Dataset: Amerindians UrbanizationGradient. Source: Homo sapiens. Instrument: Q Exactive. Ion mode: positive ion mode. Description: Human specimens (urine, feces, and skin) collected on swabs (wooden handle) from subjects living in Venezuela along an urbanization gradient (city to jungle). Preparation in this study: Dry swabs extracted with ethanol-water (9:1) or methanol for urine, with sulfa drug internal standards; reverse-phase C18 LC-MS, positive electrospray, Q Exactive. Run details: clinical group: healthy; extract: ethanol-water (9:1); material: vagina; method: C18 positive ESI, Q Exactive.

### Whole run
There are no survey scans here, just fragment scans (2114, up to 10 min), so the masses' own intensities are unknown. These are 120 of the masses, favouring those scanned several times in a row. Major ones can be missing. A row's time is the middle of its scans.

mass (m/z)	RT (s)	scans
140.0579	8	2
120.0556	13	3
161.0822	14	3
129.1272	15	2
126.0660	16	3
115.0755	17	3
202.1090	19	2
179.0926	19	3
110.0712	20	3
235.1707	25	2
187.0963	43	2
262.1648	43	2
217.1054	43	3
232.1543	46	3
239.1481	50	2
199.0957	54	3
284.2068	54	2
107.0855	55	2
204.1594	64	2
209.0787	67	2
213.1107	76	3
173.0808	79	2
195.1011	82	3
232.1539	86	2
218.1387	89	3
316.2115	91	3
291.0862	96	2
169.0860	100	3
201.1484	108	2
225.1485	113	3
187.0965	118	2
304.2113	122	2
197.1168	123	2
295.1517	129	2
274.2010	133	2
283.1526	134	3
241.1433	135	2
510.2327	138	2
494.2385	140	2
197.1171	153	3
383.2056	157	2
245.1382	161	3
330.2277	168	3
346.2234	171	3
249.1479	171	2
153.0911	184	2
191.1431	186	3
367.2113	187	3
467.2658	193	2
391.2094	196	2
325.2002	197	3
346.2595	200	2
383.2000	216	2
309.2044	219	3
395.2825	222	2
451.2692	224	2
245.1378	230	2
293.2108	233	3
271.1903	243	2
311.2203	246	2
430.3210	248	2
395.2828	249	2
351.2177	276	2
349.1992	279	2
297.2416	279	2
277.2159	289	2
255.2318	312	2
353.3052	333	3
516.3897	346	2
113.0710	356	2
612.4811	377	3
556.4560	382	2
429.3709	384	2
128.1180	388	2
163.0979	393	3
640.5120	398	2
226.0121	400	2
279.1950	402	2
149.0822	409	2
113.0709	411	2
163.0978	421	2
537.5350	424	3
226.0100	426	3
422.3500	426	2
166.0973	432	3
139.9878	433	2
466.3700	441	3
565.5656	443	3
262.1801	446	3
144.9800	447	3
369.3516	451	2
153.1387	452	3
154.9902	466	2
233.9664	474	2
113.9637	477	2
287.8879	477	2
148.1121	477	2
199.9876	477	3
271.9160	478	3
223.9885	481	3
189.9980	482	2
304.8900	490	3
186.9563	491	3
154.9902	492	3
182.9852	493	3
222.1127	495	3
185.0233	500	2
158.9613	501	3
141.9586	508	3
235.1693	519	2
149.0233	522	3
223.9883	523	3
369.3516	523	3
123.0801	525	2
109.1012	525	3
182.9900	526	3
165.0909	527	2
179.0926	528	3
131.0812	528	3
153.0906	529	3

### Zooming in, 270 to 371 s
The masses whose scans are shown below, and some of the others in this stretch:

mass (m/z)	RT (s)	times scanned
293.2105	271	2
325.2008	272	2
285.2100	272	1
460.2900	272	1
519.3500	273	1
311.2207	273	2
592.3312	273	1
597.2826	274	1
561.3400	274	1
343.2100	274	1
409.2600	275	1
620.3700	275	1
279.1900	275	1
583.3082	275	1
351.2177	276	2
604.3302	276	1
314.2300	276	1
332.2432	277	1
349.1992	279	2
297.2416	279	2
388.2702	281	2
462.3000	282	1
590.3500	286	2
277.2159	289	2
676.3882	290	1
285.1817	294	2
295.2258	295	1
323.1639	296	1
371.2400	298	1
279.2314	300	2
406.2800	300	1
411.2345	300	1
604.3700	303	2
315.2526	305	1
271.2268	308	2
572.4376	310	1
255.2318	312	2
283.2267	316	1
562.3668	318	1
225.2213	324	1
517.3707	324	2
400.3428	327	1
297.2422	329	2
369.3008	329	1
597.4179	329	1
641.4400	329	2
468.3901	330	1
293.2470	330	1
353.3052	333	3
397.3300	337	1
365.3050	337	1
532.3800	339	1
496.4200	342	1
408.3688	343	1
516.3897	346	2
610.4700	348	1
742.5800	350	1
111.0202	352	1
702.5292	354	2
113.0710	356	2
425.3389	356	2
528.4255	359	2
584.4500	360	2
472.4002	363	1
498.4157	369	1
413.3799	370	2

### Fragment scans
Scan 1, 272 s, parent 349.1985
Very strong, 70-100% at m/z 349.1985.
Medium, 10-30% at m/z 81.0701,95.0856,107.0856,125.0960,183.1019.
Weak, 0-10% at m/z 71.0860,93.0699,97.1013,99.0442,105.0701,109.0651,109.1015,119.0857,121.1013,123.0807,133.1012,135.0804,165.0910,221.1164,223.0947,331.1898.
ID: Mass differences fit H2O to 331.1898. By mass alone: 119.0857 C9H11+, 109.1015 C8H13+, 109.0651 C7H9O+, 107.0856 C8H11+, 105.0701 C8H9+, 99.0442 C5H7O2+, 97.1013 C7H13+, 95.0856 C7H11+, 93.0699 C7H9+, 81.0701 C6H9+, 71.0860 C5H11+. Tentative formulas, best first: C18H30NaO5+ 0.30.

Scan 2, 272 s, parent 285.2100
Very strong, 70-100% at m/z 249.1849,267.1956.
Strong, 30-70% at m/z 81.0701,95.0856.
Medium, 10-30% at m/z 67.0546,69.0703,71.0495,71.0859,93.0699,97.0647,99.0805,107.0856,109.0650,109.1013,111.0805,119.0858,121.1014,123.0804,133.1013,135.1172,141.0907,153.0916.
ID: By mass alone: 135.1172 C10H15+, 109.1013 C8H13+, 107.0856 C8H11+, 95.0856 C7H11+, 93.0699 C7H9+, 81.0701 C6H9+, 71.0859 C5H11+, 71.0495 C4H7O+, 69.0703 C5H9+, 67.0546 C5H7+.

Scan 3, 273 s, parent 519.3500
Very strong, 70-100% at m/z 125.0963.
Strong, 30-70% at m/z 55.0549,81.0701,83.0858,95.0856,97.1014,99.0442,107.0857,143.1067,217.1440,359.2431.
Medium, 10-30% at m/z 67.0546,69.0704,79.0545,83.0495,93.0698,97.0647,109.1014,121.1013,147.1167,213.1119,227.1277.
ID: Best ion formula, uncertain: C27H51O9+.
Fragment ions: m/z 359.2431 C19H35O6+ | m/z 227.1277 C12H19O4+ | m/z 217.1440 C11H21O4+ | m/z 213.1119 C11H17O4+ | m/z 147.1167 C11H15+ | m/z 143.1067 C8H15O2+ | m/z 109.1014 C8H13+ | m/z 107.0857 C8H11+ | m/z 99.0442 C5H7O2+ | m/z 97.1014 C7H13+ | m/z 97.0647 C6H9O+ | m/z 95.0856 C7H11+ | m/z 93.0698 C7H9+ | m/z 83.0858 C6H11+ | m/z 83.0495 C5H7O+ | m/z 81.0701 C6H9+ | m/z 79.0545 C6H7+ | m/z 69.0704 C5H9+ | m/z 67.0546 C5H7+ | m/z 55.0549 C4H7+

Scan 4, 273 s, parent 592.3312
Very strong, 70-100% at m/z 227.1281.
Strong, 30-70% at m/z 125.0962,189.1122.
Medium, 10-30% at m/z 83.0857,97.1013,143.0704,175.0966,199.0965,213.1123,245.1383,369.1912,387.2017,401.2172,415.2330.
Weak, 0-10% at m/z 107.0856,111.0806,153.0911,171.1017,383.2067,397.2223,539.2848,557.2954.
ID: Best ion formula, uncertain: C28H50NO12+.
Fragment ions: m/z 557.2954 C28H45O11+ (H2O + NH3 lost) | m/z 539.2848 C28H43O10+ (2 H2O + NH3 lost) | m/z 415.2330 C21H35O8+ | m/z 401.2172 C20H33O8+ | m/z 397.2223 C21H33O7+ | m/z 387.2017 C19H31O8+ | m/z 383.2067 C20H31O7+ | m/z 369.1912 C19H29O7+ | m/z 245.1383 C12H21O5+ | m/z 227.1281 C12H19O4+ | m/z 213.1123 C11H17O4+ | m/z 199.0965 C10H15O4+ | m/z 189.1122 C9H17O4+ | m/z 175.0966 C8H15O4+ | m/z 171.1017 C9H15O3+ | m/z 153.0911 C9H13O2+ | m/z 143.0704 C7H11O3+ | m/z 111.0806 C7H11O+ | m/z 107.0856 C8H11+ | m/z 97.1013 C7H13+ | m/z 83.0857 C6H11+

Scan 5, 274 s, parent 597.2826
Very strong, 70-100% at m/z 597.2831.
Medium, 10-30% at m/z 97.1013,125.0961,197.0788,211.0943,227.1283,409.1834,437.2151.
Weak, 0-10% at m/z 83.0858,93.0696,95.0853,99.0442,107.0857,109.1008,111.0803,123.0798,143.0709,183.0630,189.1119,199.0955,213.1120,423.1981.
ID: By mass alone: 143.0709 C7H11O3+, 109.1008 C8H13+, 107.0857 C8H11+, 99.0442 C5H7O2+, 97.1013 C7H13+, 95.0853 C7H11+, 93.0696 C7H9+, 83.0858 C6H11+.

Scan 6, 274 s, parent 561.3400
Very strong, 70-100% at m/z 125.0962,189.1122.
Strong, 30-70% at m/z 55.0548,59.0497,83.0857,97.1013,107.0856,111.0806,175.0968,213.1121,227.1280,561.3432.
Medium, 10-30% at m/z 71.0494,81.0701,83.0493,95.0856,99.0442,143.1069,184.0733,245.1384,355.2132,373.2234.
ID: Best ion formula, uncertain: C30H50NaO8+. This ion alone may not settle the call.
Fragment ions: m/z 561.3432 C30H50NaO8+ precursor | m/z 373.2234 C19H33O7+ | m/z 355.2132 C19H31O6+ | m/z 245.1384 C12H21O5+ | m/z 227.1280 C12H19O4+ | m/z 213.1121 C11H17O4+ | m/z 189.1122 C9H17O4+ | m/z 175.0968 C8H15O4+ | m/z 143.1069 C8H15O2+ | m/z 111.0806 C7H11O+ | m/z 107.0856 C8H11+ | m/z 99.0442 C5H7O2+ | m/z 97.1013 C7H13+ | m/z 95.0856 C7H11+ | m/z 83.0857 C6H11+ | m/z 83.0493 C5H7O+ | m/z 81.0701 C6H9+ | m/z 71.0494 C4H7O+ | m/z 59.0497 C3H7O+ | m/z 55.0548 C4H7+

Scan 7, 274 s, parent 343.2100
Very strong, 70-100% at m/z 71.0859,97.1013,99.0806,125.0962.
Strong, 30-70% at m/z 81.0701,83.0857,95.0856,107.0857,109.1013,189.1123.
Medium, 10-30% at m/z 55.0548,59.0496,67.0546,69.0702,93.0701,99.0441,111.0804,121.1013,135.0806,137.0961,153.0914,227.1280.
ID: Best ion formula, uncertain: C18H31O6+. This scan alone may not settle the call.
Fragment ions: m/z 227.1280 C12H19O4+ | m/z 189.1123 C9H17O4+ | m/z 153.0914 C9H13O2+ | m/z 137.0961 C9H13O+ | m/z 111.0804 C7H11O+ | m/z 109.1013 C8H13+ | m/z 107.0857 C8H11+ | m/z 99.0806 C6H11O+ | m/z 99.0441 C5H7O2+ | m/z 97.1013 C7H13+ | m/z 95.0856 C7H11+ | m/z 93.0701 C7H9+ | m/z 83.0857 C6H11+ | m/z 81.0701 C6H9+ | m/z 71.0859 C5H11+ | m/z 69.0702 C5H9+ | m/z 67.0546 C5H7+ | m/z 59.0496 C3H7O+ | m/z 55.0548 C4H7+

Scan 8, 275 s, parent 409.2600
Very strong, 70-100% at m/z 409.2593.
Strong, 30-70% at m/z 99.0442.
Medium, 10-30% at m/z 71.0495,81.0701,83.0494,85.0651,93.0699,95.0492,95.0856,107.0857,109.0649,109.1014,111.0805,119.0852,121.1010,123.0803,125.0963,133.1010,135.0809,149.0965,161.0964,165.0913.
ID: By mass alone: 149.0965 C10H13O+, 119.0852 C9H11+, 109.1014 C8H13+, 107.0857 C8H11+, 99.0442 C5H7O2+, 95.0856 C7H11+, 93.0699 C7H9+, 85.0651 C5H9O+, 83.0494 C5H7O+, 81.0701 C6H9+, 71.0495 C4H7O+. Tentative formulas, best first: C23H37O6+ 0.42. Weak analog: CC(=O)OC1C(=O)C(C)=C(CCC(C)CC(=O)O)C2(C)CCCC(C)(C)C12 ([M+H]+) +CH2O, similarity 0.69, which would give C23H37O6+.

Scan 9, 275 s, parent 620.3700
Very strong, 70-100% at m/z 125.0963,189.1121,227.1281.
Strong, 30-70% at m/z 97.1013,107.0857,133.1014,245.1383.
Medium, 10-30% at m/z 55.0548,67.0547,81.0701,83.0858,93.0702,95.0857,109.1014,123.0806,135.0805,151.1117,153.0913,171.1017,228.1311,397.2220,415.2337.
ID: By mass alone: 109.1014 C8H13+, 107.0857 C8H11+, 97.1013 C7H13+, 95.0857 C7H11+, 93.0702 C7H9+, 83.0858 C6H11+, 81.0701 C6H9+, 67.0547 C5H7+, 55.0548 C4H7+. Tentative formulas, best first: C34H55NO7P+ 0.44.

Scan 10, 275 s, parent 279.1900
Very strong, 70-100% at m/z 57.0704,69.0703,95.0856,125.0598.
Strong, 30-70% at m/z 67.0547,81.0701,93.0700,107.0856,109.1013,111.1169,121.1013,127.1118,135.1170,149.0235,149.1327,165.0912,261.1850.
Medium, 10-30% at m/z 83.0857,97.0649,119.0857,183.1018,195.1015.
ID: By mass alone: 149.1327 C11H17+, 135.1170 C10H15+, 119.0857 C9H11+, 111.1169 C8H15+, 109.1013 C8H13+, 107.0856 C8H11+, 95.0856 C7H11+, 93.0700 C7H9+, 83.0857 C6H11+, 81.0701 C6H9+, 69.0703 C5H9+, 67.0547 C5H7+, 57.0704 C4H9+.

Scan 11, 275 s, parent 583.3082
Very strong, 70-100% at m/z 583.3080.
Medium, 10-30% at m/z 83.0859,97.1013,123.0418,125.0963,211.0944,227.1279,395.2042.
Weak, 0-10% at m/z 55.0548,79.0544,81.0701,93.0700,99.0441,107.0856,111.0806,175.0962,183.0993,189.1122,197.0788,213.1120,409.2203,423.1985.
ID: Best ion formula, uncertain: C28H48NaO11+.
Fragment ions: m/z 583.3080 C28H48NaO11+ precursor | m/z 423.1985 C20H32NaO8+ | m/z 395.2042 C19H32NaO7+ | m/z 227.1279 C12H19O4+ | m/z 213.1120 C11H17O4+ | m/z 211.0944 C9H16NaO4+ | m/z 197.0788 C8H14NaO4+ | m/z 189.1122 C9H17O4+ | m/z 183.0993 C8H16NaO3+ | m/z 175.0962 C8H15O4+ | m/z 123.0418 C5H8NaO2+ | m/z 111.0806 C7H11O+ | m/z 107.0856 C8H11+ | m/z 99.0441 C5H7O2+ | m/z 97.1013 C7H13+ | m/z 93.0700 C7H9+ | m/z 83.0859 C6H11+ | m/z 81.0701 C6H9+ | m/z 79.0544 C6H7+ | m/z 55.0548 C4H7+

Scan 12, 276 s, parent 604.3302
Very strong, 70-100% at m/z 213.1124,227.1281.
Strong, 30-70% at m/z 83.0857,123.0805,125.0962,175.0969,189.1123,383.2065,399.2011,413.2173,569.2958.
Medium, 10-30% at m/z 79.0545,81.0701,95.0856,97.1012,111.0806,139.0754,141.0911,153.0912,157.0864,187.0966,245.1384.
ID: Mass differences fit H2O + NH3 to 569.2958. By mass alone: 157.0864 C8H13O3+, 111.0806 C7H11O+, 97.1012 C7H13+, 95.0856 C7H11+, 83.0857 C6H11+, 81.0701 C6H9+, 79.0545 C6H7+. Tentative formulas, best first: C29H50NO12+ 0.19.

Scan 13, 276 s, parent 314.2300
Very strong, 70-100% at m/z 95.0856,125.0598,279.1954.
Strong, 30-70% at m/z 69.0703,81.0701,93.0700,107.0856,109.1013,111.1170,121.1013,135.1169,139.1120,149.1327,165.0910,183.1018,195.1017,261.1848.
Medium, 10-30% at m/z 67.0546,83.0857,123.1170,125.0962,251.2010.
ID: Best ion formula, uncertain: C17H32NO4+.
Fragment ions: m/z 279.1954 C17H27O3+ (H2O + NH3 lost) | m/z 261.1848 C17H25O2+ (2 H2O + NH3 lost) | m/z 251.2010 C16H27O2+ (CH5NO2 lost) | m/z 183.1018 C10H15O3+ | m/z 165.0910 C10H13O2+ | m/z 149.1327 C11H17+ | m/z 139.1120 C9H15O+ | m/z 135.1169 C10H15+ | m/z 125.0598 C7H9O2+ | m/z 123.1170 C9H15+ | m/z 111.1170 C8H15+ | m/z 109.1013 C8H13+ | m/z 107.0856 C8H11+ | m/z 95.0856 C7H11+ | m/z 93.0700 C7H9+ | m/z 83.0857 C6H11+ | m/z 81.0701 C6H9+ | m/z 69.0703 C5H9+ | m/z 67.0546 C5H7+

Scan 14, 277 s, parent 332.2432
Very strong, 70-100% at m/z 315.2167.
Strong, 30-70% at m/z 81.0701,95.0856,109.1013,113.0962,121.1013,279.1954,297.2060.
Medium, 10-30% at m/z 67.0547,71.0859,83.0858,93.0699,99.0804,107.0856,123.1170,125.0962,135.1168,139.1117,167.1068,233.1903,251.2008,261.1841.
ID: Ion C17H34NO5+, likely [M+NH4]+ of C17H30O5; structure open.
Fragment ions: m/z 315.2167 C17H31O5+ (NH3 lost) | m/z 297.2060 C17H29O4+ (H2O + NH3 lost) | m/z 279.1954 C17H27O3+ (2 H2O + NH3 lost) | m/z 261.1841 C17H25O2+ | m/z 251.2008 C16H27O2+ | m/z 233.1903 C16H25O+ | m/z 167.1068 C10H15O2+ | m/z 139.1117 C9H15O+ | m/z 135.1168 C10H15+ | m/z 123.1170 C9H15+ | m/z 113.0962 C7H13O+ | m/z 109.1013 C8H13+ | m/z 107.0856 C8H11+ | m/z 99.0804 C6H11O+ | m/z 95.0856 C7H11+ | m/z 93.0699 C7H9+ | m/z 83.0858 C6H11+ | m/z 81.0701 C6H9+ | m/z 71.0859 C5H11+ | m/z 67.0547 C5H7+

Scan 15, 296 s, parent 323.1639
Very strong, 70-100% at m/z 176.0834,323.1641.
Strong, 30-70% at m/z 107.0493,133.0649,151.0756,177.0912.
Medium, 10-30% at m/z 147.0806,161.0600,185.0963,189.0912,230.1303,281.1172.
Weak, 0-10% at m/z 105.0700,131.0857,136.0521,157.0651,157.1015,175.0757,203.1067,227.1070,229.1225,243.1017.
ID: Level 4: C21H23O3+.
Fragment ions: m/z 323.1641 C21H23O3+ precursor | m/z 281.1172 C18H17O3+ (C3H6 lost) | m/z 243.1017 C15H15O3+ (C6H8 lost) | m/z 230.1303 C15H18O2+• | m/z 229.1225 C15H17O2+ (C6H6O lost) | m/z 227.1070 C15H15O2+ (C6H8O lost) | m/z 203.1067 C13H15O2+ | m/z 189.0912 C12H13O2+ | m/z 185.0963 C13H13O+ | m/z 177.0912 C11H13O2+ | m/z 176.0834 C11H12O2+• | m/z 175.0757 C11H11O2+ | m/z 161.0600 C10H9O2+ | m/z 157.1015 C12H13+ | m/z 157.0651 C11H9O+ | m/z 151.0756 C9H11O2+ | m/z 147.0806 C10H11O+ | m/z 133.0649 C9H9O+ | m/z 131.0857 C10H11+ | m/z 107.0493 C7H7O+ | m/z 105.0700 C8H9+

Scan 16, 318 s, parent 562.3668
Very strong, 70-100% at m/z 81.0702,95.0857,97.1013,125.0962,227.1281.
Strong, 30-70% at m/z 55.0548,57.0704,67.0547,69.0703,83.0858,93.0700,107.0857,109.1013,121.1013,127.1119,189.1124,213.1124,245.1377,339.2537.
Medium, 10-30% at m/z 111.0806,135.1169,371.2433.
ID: By mass alone: 135.1169 C10H15+, 127.1119 C8H15O+, 111.0806 C7H11O+, 109.1013 C8H13+, 107.0857 C8H11+, 97.1013 C7H13+, 95.0857 C7H11+, 93.0700 C7H9+, 83.0858 C6H11+, 81.0702 C6H9+, 69.0703 C5H9+, 67.0547 C5H7+, 57.0704 C4H9+, 55.0548 C4H7+.

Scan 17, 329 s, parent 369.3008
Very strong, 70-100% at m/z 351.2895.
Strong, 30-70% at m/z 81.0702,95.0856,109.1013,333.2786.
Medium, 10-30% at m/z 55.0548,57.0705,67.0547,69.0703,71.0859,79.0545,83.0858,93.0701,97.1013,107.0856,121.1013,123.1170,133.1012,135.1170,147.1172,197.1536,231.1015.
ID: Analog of FA 20:3;O2; mass difference +30.0470, +C2H6. So [M+H]+ of C22H40O4. The link is tentative.
Fragment ions: m/z 333.2786 C22H37O2+ (2 H2O lost) | m/z 147.1172 C11H15+ | m/z 135.1170 C10H15+ | m/z 123.1170 C9H15+ | m/z 109.1013 C8H13+ | m/z 107.0856 C8H11+ | m/z 97.1013 C7H13+ | m/z 95.0856 C7H11+ | m/z 93.0701 C7H9+ | m/z 83.0858 C6H11+ | m/z 81.0702 C6H9+ | m/z 79.0545 C6H7+ | m/z 71.0859 C5H11+ | m/z 69.0703 C5H9+ | m/z 67.0547 C5H7+ | m/z 57.0705 C4H9+ | m/z 55.0548 C4H7+

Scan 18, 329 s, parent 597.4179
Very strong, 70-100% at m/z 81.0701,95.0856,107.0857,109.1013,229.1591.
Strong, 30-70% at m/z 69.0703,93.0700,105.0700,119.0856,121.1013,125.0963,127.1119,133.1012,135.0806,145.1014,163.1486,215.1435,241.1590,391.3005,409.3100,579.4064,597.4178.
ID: Ion C37H57O6+; neutral C37H56O6, RDBE 10; structure open.
Fragment ions: m/z 597.4178 C37H57O6+ precursor | m/z 579.4064 C37H55O5+ (H2O lost) | m/z 409.3100 C28H41O2+ | m/z 391.3005 C28H39O+ | m/z 241.1590 C17H21O+ | m/z 229.1591 C16H21O+ | m/z 215.1435 C15H19O+ | m/z 163.1486 C12H19+ | m/z 145.1014 C11H13+ | m/z 127.1119 C8H15O+ | m/z 119.0856 C9H11+ | m/z 109.1013 C8H13+ | m/z 107.0857 C8H11+ | m/z 105.0700 C8H9+ | m/z 95.0856 C7H11+ | m/z 93.0700 C7H9+ | m/z 81.0701 C6H9+ | m/z 69.0703 C5H9+

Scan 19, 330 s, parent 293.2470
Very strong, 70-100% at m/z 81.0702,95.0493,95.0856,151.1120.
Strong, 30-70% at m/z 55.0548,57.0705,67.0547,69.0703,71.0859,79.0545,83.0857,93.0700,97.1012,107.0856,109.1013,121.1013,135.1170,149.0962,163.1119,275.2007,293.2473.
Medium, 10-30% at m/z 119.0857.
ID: Composition C19H33O2+; not identified further. Class: Fatty Acyls.
Fragment ions: m/z 293.2473 C19H33O2+ precursor | m/z 163.1119 C11H15O+ | m/z 151.1120 C10H15O+ | m/z 149.0962 C10H13O+ | m/z 135.1170 C10H15+ | m/z 119.0857 C9H11+ | m/z 109.1013 C8H13+ | m/z 107.0856 C8H11+ | m/z 97.1012 C7H13+ | m/z 95.0856 C7H11+ | m/z 95.0493 C6H7O+ | m/z 93.0700 C7H9+ | m/z 83.0857 C6H11+ | m/z 81.0702 C6H9+ | m/z 79.0545 C6H7+ | m/z 71.0859 C5H11+ | m/z 69.0703 C5H9+ | m/z 67.0547 C5H7+ | m/z 57.0705 C4H9+ | m/z 55.0548 C4H7+

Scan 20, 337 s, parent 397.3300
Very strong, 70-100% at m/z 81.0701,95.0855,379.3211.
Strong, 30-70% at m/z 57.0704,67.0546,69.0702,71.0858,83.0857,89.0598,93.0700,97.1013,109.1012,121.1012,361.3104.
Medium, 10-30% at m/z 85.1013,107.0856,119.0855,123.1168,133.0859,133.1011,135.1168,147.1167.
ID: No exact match. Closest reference: FA 22:1 ([M+H]+ 339.3258), shifted by +58.0055 (+C2H2O2). So [M+H]+ of C24H44O4. The formula is firmer than the structure.
Fragment ions: m/z 379.3211 C24H43O3+ (H2O lost) | m/z 361.3104 C24H41O2+ (2 H2O lost) | m/z 135.1168 C10H15+ | m/z 123.1168 C9H15+ | m/z 109.1012 C8H13+ | m/z 107.0856 C8H11+ | m/z 97.1013 C7H13+ | m/z 95.0855 C7H11+ | m/z 93.0700 C7H9+ | m/z 85.1013 C6H13+ | m/z 83.0857 C6H11+ | m/z 81.0701 C6H9+ | m/z 71.0858 C5H11+ | m/z 69.0702 C5H9+ | m/z 67.0546 C5H7+ | m/z 57.0704 C4H9+

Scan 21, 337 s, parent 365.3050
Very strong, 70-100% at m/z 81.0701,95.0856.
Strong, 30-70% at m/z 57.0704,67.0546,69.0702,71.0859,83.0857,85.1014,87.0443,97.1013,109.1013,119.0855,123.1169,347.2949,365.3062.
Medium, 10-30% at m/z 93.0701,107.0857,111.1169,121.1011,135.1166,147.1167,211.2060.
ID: Level 3: related to FA 18:2;O, with +C5H8 (+68.0626 Da). Formula C23H40O3, [M+H]+. The scaffold is a hypothesis.
Fragment ions: m/z 365.3062 C23H41O3+ precursor | m/z 347.2949 C23H39O2+ (H2O lost) | m/z 147.1167 C11H15+ | m/z 135.1166 C10H15+ | m/z 123.1169 C9H15+ | m/z 119.0855 C9H11+ | m/z 111.1169 C8H15+ | m/z 109.1013 C8H13+ | m/z 107.0857 C8H11+ | m/z 97.1013 C7H13+ | m/z 95.0856 C7H11+ | m/z 93.0701 C7H9+ | m/z 85.1014 C6H13+ | m/z 83.0857 C6H11+ | m/z 81.0701 C6H9+ | m/z 71.0859 C5H11+ | m/z 69.0702 C5H9+ | m/z 67.0546 C5H7+ | m/z 57.0704 C4H9+

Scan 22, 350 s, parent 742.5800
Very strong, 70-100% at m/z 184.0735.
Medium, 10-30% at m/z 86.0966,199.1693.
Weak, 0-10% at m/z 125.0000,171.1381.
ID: By mass alone: 86.0966 C5H12N+. Tentative formulas, best first: C40H81NNaO9+ 0.22.

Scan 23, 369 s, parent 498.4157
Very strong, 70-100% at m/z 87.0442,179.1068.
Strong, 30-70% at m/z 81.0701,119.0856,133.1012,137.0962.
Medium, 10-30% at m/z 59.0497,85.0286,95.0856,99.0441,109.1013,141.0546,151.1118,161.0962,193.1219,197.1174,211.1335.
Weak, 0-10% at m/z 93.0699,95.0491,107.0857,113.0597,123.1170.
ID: Formula only (level 4): ion C29H56NO5+; adduct uncertain.
Fragment ions: m/z 211.1335 C12H19O3+ | m/z 197.1174 C11H17O3+ | m/z 193.1219 C12H17O2+ | m/z 179.1068 C11H15O2+ | m/z 161.0962 C11H13O+ | m/z 151.1118 C10H15O+ | m/z 141.0546 C7H9O3+ | m/z 137.0962 C9H13O+ | m/z 123.1170 C9H15+ | m/z 119.0856 C9H11+ | m/z 113.0597 C6H9O2+ | m/z 109.1013 C8H13+ | m/z 107.0857 C8H11+ | m/z 99.0441 C5H7O2+ | m/z 95.0856 C7H11+ | m/z 95.0491 C6H7O+ | m/z 93.0699 C7H9+ | m/z 87.0442 C4H7O2+ | m/z 85.0286 C4H5O2+ | m/z 81.0701 C6H9+ | m/z 59.0497 C3H7O+

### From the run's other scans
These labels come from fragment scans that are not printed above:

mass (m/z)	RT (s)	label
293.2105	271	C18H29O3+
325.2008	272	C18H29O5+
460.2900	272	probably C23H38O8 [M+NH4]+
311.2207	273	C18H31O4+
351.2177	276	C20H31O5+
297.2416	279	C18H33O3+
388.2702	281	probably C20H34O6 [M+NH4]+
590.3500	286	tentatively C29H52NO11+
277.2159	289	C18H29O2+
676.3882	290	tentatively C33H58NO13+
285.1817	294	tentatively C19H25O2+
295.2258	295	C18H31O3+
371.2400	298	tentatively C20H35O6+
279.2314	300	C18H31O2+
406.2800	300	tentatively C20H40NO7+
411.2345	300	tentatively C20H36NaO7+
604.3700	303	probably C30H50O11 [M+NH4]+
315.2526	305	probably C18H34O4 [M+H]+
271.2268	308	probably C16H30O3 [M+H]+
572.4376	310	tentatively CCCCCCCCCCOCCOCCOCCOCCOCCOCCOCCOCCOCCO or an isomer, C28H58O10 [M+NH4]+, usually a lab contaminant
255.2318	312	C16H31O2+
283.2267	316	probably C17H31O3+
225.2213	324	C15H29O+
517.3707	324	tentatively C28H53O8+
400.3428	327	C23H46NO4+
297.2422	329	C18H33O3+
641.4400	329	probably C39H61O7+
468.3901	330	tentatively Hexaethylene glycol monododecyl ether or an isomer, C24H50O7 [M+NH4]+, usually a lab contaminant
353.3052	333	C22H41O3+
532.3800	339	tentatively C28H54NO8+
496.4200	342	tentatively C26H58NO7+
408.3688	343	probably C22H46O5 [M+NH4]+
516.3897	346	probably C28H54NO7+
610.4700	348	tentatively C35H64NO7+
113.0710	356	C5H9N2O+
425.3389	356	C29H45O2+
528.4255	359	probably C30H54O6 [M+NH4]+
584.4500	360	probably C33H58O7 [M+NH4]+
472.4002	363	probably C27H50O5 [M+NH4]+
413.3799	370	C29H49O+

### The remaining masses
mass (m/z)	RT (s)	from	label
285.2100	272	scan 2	unassigned
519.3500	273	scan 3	tentatively C27H51O9+
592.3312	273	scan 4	tentatively C28H50NO12+
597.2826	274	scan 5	unassigned
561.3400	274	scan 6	tentatively C30H50NaO8+
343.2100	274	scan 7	tentatively C18H31O6+
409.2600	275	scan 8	unassigned
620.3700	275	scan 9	unassigned
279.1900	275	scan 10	unassigned
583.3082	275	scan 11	tentatively C28H48NaO11+
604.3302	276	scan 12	unassigned
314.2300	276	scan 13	tentatively C17H32NO4+
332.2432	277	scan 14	probably C17H30O5 [M+NH4]+
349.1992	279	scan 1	unassigned
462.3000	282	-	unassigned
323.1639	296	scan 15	C21H23O3+
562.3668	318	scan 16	unassigned
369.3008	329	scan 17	probably C22H40O4 [M+H]+
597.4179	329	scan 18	C37H57O6+
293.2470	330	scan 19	C19H33O2+
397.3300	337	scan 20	probably C24H44O4 [M+H]+
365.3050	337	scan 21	probably C23H40O3 [M+H]+
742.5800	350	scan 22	unassigned
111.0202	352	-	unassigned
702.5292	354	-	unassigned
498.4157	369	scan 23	C29H56NO5+